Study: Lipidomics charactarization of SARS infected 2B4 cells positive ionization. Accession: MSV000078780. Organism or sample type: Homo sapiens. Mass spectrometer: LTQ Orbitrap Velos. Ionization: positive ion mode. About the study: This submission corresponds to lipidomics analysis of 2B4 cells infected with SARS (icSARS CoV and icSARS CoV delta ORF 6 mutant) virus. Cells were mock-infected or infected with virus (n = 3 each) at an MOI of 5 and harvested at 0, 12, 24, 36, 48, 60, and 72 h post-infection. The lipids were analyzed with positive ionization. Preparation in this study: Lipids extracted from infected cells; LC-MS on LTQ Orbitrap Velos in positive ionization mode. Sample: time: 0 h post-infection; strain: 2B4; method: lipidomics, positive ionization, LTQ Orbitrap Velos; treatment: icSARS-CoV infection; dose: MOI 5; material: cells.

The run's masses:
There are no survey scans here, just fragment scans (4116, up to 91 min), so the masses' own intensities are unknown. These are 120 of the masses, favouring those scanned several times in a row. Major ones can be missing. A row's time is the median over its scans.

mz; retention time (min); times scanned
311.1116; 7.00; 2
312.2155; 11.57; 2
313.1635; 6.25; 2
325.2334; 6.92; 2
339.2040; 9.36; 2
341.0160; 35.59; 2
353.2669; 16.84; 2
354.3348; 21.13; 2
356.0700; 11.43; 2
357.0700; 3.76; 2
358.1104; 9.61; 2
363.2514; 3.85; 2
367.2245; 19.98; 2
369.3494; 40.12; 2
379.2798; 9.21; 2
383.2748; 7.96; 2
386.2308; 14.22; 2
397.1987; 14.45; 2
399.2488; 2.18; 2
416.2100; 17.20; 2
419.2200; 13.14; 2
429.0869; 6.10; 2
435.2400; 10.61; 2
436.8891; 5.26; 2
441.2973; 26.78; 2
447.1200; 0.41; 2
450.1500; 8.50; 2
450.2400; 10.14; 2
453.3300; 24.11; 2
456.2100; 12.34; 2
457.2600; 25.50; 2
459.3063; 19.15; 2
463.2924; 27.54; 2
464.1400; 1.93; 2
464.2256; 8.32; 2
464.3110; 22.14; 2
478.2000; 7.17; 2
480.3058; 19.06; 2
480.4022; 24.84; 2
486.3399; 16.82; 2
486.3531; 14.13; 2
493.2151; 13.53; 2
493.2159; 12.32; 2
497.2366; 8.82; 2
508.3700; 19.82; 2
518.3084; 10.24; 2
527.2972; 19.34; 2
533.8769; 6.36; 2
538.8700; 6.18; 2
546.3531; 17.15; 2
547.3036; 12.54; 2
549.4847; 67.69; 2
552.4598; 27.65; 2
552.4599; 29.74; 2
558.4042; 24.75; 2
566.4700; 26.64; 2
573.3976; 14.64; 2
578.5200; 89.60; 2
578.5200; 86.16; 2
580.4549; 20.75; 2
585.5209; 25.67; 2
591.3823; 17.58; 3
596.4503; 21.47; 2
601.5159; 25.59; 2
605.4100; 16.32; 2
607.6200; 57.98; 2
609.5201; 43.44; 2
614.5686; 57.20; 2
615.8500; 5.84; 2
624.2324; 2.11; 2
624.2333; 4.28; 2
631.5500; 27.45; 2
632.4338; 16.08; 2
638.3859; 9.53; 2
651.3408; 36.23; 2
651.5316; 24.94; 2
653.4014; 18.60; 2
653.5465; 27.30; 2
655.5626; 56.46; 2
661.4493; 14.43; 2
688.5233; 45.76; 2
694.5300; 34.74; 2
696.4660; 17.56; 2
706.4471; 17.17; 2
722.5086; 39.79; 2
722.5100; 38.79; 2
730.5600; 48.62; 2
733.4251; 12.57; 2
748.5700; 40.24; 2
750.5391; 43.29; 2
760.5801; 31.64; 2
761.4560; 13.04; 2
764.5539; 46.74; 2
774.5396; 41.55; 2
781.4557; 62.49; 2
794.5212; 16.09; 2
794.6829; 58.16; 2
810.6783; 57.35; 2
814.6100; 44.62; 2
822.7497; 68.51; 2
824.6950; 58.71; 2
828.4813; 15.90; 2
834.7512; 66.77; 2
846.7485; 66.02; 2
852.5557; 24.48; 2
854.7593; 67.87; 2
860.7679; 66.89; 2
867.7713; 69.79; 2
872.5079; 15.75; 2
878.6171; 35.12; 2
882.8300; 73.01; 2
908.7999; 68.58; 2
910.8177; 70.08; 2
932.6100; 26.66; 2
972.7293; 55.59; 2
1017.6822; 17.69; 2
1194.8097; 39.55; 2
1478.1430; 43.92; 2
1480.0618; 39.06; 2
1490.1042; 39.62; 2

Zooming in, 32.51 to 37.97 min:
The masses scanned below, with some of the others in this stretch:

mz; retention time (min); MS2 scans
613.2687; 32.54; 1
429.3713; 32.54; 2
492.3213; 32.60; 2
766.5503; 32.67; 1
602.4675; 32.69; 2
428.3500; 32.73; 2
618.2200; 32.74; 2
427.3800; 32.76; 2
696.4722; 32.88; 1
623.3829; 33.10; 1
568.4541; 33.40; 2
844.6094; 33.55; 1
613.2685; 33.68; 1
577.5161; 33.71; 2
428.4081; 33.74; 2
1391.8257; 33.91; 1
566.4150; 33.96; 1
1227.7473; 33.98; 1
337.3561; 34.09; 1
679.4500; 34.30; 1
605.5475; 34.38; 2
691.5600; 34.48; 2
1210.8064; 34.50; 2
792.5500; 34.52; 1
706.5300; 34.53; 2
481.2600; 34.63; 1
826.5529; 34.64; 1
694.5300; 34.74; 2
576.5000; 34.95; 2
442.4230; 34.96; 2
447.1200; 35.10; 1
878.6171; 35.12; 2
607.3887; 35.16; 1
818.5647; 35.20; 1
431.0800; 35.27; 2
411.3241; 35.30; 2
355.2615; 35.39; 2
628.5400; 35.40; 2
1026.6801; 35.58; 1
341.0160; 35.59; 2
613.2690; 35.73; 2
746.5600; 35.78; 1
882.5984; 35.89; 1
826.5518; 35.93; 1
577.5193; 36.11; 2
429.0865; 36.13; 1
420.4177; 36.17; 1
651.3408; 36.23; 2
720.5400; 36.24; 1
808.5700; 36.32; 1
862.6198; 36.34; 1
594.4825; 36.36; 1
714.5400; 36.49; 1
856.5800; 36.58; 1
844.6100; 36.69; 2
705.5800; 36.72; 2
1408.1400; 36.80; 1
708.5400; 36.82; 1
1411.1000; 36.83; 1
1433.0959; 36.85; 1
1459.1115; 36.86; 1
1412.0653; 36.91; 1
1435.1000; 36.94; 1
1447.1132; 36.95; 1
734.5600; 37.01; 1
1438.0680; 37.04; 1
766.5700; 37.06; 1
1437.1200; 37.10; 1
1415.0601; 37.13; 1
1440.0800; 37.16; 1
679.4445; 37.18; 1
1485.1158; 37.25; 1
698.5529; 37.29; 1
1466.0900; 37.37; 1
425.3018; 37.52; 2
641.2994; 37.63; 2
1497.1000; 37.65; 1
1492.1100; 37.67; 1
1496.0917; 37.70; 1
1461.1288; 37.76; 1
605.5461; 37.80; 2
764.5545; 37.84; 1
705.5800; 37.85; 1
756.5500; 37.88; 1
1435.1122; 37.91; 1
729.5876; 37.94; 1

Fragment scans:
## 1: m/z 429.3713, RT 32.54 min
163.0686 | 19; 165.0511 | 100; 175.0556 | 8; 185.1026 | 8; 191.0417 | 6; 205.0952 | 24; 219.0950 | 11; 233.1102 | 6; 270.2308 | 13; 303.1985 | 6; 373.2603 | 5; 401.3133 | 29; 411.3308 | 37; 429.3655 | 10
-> Ion formula C29H49O2+; adduct and structure open. A better scan would help confirm this. Some main peaks are unassigned, so the spectrum may be mixed.

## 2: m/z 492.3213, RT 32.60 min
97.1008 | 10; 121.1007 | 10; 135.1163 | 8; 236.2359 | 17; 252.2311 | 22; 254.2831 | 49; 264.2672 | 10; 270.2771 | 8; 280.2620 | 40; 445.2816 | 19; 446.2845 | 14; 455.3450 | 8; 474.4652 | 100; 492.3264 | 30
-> Fragments with one fitting formula: 135.1163 C10H15+, 121.1007 C9H13+, 97.1008 C7H13+. Formula: undetermined. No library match.

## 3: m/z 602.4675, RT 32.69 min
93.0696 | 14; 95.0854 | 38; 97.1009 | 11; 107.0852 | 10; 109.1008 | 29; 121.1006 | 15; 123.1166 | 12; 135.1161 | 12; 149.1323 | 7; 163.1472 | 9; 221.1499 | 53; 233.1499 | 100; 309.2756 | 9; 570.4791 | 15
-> Fragments with one fitting formula: 163.1472 C12H19+, 149.1323 C11H17+, 135.1161 C10H15+, 123.1166 C9H15+, 121.1006 C9H13+, 109.1008 C8H13+, 107.0852 C8H11+, 97.1009 C7H13+, 95.0854 C7H11+, 93.0696 C7H9+. Formula: undetermined. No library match.

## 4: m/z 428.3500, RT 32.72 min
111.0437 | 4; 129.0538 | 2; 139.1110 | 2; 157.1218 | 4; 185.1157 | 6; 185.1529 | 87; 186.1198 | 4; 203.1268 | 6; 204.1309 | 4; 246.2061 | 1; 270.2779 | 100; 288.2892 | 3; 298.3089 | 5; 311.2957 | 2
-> Ion formula probably C28H46NO2+. A better scan would help confirm this. (p = 0.83).
Fragment ions: 185.1529: C11H21O2+; 270.2779: C17H36NO+; 298.3089: C19H40NO+

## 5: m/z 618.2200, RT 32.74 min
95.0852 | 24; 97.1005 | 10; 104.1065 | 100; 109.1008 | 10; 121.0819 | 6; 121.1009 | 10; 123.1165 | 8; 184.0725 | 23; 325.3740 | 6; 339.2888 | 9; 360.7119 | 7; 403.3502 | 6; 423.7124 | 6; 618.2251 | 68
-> Ranked ion formulas (unconfirmed): C23H40NO18+, score 0.63. Under C23H40NO18+: assigned ions: 123.1165 C9H15+, 121.1009 C9H13+, 109.1008 C8H13+, 104.1065 C5H14NO+, 97.1005 C7H13+, 95.0852 C7H11+. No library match.

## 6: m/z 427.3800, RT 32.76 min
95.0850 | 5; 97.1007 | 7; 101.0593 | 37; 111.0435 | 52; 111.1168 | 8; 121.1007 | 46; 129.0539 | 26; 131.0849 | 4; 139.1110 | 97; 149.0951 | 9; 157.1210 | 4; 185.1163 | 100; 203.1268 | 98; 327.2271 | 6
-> Fragments with one fitting formula: 139.1110 C9H15O+, 121.1007 C9H13+, 111.1168 C8H15+, 111.0435 C6H7O2+, 101.0593 C5H9O2+, 97.1007 C7H13+, 95.0850 C7H11+. Formula: undetermined. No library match.

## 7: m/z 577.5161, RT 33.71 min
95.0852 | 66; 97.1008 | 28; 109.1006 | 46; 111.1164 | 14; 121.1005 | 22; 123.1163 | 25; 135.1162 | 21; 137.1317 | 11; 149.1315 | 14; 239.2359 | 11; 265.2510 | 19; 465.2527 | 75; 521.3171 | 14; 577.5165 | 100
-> Ion formula C37H69O4+; adduct and structure open. (p = 1.00).
Fragment ions: 95.0852: C7H11+; 97.1008: C7H13+; 109.1006: C8H13+; 111.1164: C8H15+; 121.1005: C9H13+; 123.1163: C9H15+; 135.1162: C10H15+; 137.1317: C10H17+; 149.1315: C11H17+; 239.2359: C16H31O+; 265.2510: C18H33O+; 577.5165: precursor

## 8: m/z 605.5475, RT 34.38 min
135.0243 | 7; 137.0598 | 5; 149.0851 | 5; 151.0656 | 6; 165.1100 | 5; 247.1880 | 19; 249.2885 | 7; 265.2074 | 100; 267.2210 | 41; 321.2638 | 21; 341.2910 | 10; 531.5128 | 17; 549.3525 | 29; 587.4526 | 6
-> Ion formula C39H73O4+; adduct and structure open. A better scan would help confirm this.

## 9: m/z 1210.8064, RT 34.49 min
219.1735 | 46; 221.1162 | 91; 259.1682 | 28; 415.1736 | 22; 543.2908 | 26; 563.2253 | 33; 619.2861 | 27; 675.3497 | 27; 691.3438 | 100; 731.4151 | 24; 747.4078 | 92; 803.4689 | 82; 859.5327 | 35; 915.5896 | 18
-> Ion formula probably C61H109N11NaO12+. A better scan would help confirm this. (p = 0.73).
Candidates for C61H109N11O12 [M+Na]+, with the chance of each: Cyclosporin B, CC=CCC(C)C(O)C1C(=O)NC(C)C(=O)N(C)CC(=O)N(C)C(CC(C)C)C(=O)NC(C(C)C)C(=O)N(C)C(CC(C)C)C(=O)NC(C)C(=O)NC(C)C(=O)N(C)C(CC(C)C)C(=O)N(C)C(CC(C)C)C(=O)N(C)C(C(C)C)C(=O)N1C, p=0.09; Cyclosporin E, CC=CCC(C)C(O)C1C(=O)NC(CC)C(=O)N(C)CC(=O)N(C)C(CC(C)C)C(=O)NC(C(C)C)C(=O)N(C)C(CC(C)C)C(=O)NC(C)C(=O)NC(C)C(=O)N(C)C(CC(C)C)C(=O)N(C)C(CC(C)C)C(=O)NC(C(C)C)C(=O)N1C, p=0.06; cyclosporin A metabolite M21, CC=CCC(C)C(O)C1C(=O)NC(CC)C(=O)N(C)CC(=O)NC(CC(C)C)C(=O)NC(C(C)C)C(=O)N(C)C(CC(C)C)C(=O)NC(C)C(=O)NC(C)C(=O)N(C)C(CC(C)C)C(=O)N(C)C(CC(C)C)C(=O)N(C)C(C(C)C)C(=O)N1C, p=0.04; something else, p=0.81
Fragment ions: 219.1735: C15H23O+; 221.1162: C13H17O3+; 259.1682: C17H23O2+; 747.4078: C32H56N10NaO9+

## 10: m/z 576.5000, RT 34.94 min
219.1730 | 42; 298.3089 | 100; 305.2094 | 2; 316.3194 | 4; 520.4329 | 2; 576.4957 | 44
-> Ranked ion formulas (unconfirmed): C33H70NO4S+, score 0.17. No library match.

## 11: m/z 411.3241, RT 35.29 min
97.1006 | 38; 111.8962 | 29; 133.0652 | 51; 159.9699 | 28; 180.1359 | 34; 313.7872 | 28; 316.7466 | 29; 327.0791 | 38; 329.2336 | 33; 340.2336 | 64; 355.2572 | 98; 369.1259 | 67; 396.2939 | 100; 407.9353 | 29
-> Ion formula probably C28H43O2+. A better scan would help confirm this.

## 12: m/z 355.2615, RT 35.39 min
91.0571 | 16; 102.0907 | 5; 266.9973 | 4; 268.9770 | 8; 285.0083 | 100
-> Reads as siloxane background ion. (p = 0.95)

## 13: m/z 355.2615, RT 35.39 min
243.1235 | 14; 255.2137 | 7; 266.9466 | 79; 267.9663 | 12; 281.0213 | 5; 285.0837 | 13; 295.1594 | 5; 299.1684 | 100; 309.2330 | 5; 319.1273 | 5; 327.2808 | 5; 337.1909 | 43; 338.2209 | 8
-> Reads as siloxane background ion. A better scan would help confirm this. (p = 0.93)

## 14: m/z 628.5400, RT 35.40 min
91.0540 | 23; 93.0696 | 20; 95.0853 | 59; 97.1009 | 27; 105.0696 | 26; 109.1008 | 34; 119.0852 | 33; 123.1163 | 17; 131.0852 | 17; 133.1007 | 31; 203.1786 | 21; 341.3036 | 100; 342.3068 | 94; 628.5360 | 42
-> Fragments with one fitting formula: 133.1007 C10H13+, 131.0852 C10H11+, 123.1163 C9H15+, 119.0852 C9H11+, 109.1008 C8H13+, 105.0696 C8H9+, 97.1009 C7H13+, 95.0853 C7H11+, 93.0696 C7H9+, 91.0540 C7H7+. Formula: undetermined. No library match.

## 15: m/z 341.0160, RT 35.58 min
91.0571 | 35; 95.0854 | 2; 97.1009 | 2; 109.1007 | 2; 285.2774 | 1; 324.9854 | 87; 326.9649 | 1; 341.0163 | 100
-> Ranked ion formulas (unconfirmed): C14H14ClN2O2S2+, score 0.35; C10H13O11S+, score 0.22. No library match.

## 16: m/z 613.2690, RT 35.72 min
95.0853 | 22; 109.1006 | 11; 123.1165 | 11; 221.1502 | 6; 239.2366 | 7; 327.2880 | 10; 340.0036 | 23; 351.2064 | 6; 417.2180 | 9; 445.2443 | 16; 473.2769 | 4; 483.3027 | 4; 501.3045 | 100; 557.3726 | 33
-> Fragments with one fitting formula: 123.1165 C9H15+, 109.1006 C8H13+, 95.0853 C7H11+. Formula: undetermined. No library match.

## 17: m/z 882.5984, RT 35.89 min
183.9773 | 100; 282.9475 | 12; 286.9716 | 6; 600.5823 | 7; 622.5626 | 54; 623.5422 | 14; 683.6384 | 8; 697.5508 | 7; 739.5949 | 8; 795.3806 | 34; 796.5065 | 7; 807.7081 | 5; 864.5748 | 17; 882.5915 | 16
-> Ion formula probably C52H85NO8P+. A better scan would help confirm this.

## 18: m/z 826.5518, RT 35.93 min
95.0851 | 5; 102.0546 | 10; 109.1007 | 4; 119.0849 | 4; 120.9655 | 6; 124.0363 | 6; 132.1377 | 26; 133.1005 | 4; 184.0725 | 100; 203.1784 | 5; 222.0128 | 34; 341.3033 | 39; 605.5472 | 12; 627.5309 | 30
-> Fragments with one fitting formula: 132.1377 C7H18NO+, 102.0546 C4H8NO2+, 95.0851 C7H11+. Formula: undetermined. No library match.

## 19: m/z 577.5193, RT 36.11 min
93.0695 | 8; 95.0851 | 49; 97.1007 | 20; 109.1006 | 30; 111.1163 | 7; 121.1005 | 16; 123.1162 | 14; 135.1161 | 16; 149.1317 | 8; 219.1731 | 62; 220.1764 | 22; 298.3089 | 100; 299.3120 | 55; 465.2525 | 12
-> Ion formula probably C37H69O4+. (p = 0.80).
Fragment ions: 93.0695: C7H9+; 95.0851: C7H11+; 97.1007: C7H13+; 109.1006: C8H13+; 111.1163: C8H15+; 121.1005: C9H13+; 123.1162: C9H15+; 135.1161: C10H15+; 149.1317: C11H17+; 219.1731: C15H23O+

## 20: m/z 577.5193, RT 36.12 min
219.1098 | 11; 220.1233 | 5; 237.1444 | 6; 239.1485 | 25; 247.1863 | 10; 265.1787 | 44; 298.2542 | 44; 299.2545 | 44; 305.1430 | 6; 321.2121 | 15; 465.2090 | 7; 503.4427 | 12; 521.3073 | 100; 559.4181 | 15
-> Ion formula probably C37H69O4+. A better scan would help confirm this.

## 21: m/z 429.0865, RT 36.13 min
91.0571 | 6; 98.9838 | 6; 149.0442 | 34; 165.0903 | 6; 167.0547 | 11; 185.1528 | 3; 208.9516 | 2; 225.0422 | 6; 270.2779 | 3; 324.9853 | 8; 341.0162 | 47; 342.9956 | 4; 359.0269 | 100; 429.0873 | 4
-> Reads as siloxane background ion. (p = 0.95)

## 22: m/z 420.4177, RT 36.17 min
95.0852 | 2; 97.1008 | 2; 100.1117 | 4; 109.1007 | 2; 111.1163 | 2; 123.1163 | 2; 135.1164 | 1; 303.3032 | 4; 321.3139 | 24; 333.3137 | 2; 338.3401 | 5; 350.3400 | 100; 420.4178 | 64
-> Ion C28H54NO+, likely [M+H]+ of C28H53NO; structure open. (p = 0.73).
Fragment ions: 321.3139: C22H41O+ (C6H13N lost); 338.3401: C22H44NO+ (C6H10 lost); 350.3400: C23H44NO+ (C5H10 lost); 420.4178: precursor

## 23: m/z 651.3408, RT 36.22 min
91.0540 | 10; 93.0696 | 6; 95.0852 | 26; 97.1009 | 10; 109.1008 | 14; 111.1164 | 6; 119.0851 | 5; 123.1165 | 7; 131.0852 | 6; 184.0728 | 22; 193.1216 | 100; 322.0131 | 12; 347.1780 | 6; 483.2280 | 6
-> Fragments with one fitting formula: 131.0852 C10H11+, 123.1165 C9H15+, 119.0851 C9H11+, 111.1164 C8H15+, 109.1008 C8H13+, 97.1009 C7H13+, 95.0852 C7H11+, 93.0696 C7H9+, 91.0540 C7H7+. Formula: undetermined. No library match.

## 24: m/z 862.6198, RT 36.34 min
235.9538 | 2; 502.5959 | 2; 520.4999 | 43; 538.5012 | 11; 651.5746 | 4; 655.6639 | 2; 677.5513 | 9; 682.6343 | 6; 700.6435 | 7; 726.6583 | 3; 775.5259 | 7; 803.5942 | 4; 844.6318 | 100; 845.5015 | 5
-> Ion formula probably C46H88NO13+. Some main peaks are unassigned, so the spectrum may be mixed.

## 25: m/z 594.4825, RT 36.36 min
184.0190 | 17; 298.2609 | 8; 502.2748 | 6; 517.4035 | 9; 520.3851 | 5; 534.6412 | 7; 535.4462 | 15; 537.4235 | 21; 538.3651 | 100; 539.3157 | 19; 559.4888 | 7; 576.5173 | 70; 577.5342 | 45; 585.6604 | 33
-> Ion formula C32H69NO6P+; adduct and structure open. A better scan would help confirm this. Some main peaks are unassigned, so the spectrum may be mixed.

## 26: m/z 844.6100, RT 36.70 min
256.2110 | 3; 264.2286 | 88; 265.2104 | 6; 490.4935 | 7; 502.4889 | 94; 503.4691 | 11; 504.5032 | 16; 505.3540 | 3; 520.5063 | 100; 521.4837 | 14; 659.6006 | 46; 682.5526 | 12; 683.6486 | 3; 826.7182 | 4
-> Likely the lipid Hex2Cer 34:1;O2 (C46H87NO13, [M+H-H2O]+).

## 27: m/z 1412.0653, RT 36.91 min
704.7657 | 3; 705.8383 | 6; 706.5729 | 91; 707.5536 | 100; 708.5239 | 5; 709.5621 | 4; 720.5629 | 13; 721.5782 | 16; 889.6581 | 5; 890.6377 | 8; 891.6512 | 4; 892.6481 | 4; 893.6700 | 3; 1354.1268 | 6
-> Ion formula probably C76H153N2O16P2+. Another ion of the same compound would help confirm this. Some main peaks are unassigned, so the spectrum may be mixed.

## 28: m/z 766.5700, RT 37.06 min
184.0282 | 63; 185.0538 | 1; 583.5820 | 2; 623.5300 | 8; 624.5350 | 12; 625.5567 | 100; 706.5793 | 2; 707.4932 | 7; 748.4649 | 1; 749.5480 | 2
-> Ion formula probably C44H81NO7P+. A better scan would help confirm this.

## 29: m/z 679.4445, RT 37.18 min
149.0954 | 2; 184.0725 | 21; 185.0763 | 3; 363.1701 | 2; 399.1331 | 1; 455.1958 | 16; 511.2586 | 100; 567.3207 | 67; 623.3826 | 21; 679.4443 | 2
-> Ion C42H64O5P+, likely [M+H]+ of C42H63O5P; structure open. (p = 0.81). Class: Organic phosphoric acids and derivatives.
Fragment ions: 455.1958: C26H32O5P+; 511.2586: C30H40O5P+; 567.3207: C34H48O5P+; 623.3826: C38H56O5P+ (C4H8 lost); 679.4443: precursor

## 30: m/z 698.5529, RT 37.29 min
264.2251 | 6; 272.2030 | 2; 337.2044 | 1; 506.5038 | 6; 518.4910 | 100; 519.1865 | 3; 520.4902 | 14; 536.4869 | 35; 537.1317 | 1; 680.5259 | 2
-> Ion C40H76NO8+, likely [M+H]+ of C40H75NO8; structure open. (p = 0.93). Class: Sphingolipids. A better scan would help confirm this.
Fragment ions: 518.4910: C34H64NO2+

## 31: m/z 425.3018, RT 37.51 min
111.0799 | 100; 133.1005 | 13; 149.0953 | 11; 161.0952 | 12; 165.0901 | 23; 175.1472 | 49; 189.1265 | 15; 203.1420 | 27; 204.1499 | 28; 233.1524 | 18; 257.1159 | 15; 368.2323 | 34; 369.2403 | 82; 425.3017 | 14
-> Precursor loses C4H8 to 369.2403. Ranked ion formulas (unconfirmed): C28H41O3+, score 0.64. Under C28H41O3+: peaks explained: 369.2403 C24H33O3+, 257.1159 C16H17O3+, 233.1524 C15H21O2+, 203.1420 C14H19O+, 189.1265 C13H17O+, 175.1472 C13H19+, 165.0901 C10H13O2+, 161.0952 C11H13O+, 149.0953 C10H13O+, 133.1005 C10H13+, 111.0799 C7H11O+. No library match.

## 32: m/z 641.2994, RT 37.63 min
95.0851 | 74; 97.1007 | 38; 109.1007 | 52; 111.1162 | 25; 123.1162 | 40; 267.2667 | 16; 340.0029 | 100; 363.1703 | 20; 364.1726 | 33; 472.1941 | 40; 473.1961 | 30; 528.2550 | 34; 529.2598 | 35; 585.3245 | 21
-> Fragments with one fitting formula: 123.1162 C9H15+, 111.1162 C8H15+, 109.1007 C8H13+, 97.1007 C7H13+, 95.0851 C7H11+. Formula: undetermined. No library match.

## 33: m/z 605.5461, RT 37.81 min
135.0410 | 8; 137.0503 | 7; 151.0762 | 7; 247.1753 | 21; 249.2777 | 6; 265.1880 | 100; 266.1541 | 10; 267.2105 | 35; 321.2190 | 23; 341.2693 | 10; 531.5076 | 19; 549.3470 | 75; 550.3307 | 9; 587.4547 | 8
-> Ion formula C39H73O4+; adduct and structure open. A better scan would help confirm this.

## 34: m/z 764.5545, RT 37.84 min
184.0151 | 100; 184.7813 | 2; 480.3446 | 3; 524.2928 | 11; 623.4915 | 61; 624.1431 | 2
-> A weak lead: PC 36:4, C44H80NO8P, [M+H-H2O]+. (p = 0.61).
Fragment ions: 184.0151: C7H7NO3P+

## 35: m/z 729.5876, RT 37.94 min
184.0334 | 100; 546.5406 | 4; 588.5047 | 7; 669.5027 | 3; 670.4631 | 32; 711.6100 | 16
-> Ion formula probably C41H82N2O6P+. A better scan would help confirm this. Some main peaks are unassigned, so the spectrum may be mixed.

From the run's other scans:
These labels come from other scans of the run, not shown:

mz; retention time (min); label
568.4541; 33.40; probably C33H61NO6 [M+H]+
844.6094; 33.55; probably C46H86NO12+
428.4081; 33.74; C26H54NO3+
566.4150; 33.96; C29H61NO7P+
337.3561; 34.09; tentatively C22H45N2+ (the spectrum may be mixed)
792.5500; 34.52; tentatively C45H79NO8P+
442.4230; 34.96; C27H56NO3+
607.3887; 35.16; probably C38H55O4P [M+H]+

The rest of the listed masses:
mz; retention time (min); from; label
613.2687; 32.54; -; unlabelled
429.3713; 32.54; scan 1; probably C29H49O2+ (the spectrum may be mixed)
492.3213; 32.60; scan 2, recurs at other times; unlabelled (perhaps background, or a peak's tail)
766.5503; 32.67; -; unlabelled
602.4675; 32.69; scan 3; unlabelled
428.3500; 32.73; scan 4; tentatively C28H46NO2+
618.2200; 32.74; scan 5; unlabelled
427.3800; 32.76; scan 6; unlabelled
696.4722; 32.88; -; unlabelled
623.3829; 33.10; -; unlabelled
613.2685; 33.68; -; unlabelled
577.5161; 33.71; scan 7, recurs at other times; C37H69O4+ (perhaps background, or a peak's tail)
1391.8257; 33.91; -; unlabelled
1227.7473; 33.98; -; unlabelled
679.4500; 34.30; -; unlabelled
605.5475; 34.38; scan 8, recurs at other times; probably C39H73O4+ (perhaps background, or a peak's tail)
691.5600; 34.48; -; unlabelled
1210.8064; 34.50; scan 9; tentatively C61H109N11NaO12+
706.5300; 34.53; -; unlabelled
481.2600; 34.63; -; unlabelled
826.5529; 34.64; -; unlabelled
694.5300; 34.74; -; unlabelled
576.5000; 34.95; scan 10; unlabelled
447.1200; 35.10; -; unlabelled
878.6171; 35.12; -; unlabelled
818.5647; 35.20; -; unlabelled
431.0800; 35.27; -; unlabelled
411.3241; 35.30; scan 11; tentatively C28H43O2+
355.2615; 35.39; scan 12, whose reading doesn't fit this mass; unlabelled
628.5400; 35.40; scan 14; unlabelled
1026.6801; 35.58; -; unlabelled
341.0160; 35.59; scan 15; unlabelled
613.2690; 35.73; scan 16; unlabelled
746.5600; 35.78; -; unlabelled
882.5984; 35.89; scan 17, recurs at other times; tentatively C52H85NO8P+ (perhaps background, or a peak's tail)
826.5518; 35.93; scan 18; unlabelled
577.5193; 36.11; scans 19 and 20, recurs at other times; tentatively C37H69O4+ (perhaps background, or a peak's tail)
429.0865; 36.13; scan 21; probably a siloxane background ion
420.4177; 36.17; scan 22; probably C28H53NO [M+H]+
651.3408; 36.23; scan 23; unlabelled
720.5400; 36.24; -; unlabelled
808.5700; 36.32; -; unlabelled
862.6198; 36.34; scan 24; tentatively C46H88NO13+ (the spectrum may be mixed)
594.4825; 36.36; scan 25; probably C32H69NO6P+ (the spectrum may be mixed)
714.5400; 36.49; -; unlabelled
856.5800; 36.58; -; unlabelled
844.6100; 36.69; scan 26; likely Hex2Cer 34:1;O2, C46H87NO13 [M+H-H2O]+
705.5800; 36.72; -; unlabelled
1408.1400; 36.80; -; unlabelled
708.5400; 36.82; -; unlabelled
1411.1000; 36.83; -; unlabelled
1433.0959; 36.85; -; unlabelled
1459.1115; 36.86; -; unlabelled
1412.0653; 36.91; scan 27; tentatively C76H153N2O16P2+ (the spectrum may be mixed)
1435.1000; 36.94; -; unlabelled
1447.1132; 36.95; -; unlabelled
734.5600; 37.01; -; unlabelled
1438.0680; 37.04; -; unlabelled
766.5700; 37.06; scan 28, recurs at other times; tentatively C44H81NO7P+ (perhaps background, or a peak's tail)
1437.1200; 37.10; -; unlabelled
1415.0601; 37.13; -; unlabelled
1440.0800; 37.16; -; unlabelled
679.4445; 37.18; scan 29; probably C42H63O5P [M+H]+
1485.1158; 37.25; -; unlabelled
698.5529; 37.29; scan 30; probably C40H75NO8 [M+H]+
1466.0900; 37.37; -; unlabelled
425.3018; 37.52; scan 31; unlabelled
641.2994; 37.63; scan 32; unlabelled
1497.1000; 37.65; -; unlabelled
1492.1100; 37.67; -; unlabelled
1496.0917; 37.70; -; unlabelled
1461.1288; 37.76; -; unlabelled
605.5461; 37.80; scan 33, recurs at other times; probably C39H73O4+ (perhaps background, or a peak's tail)
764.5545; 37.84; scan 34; tentatively PC 36:4, C44H80NO8P [M+H-H2O]+
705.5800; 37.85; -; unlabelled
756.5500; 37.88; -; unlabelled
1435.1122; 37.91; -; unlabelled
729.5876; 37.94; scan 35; tentatively C41H82N2O6P+ (the spectrum may be mixed)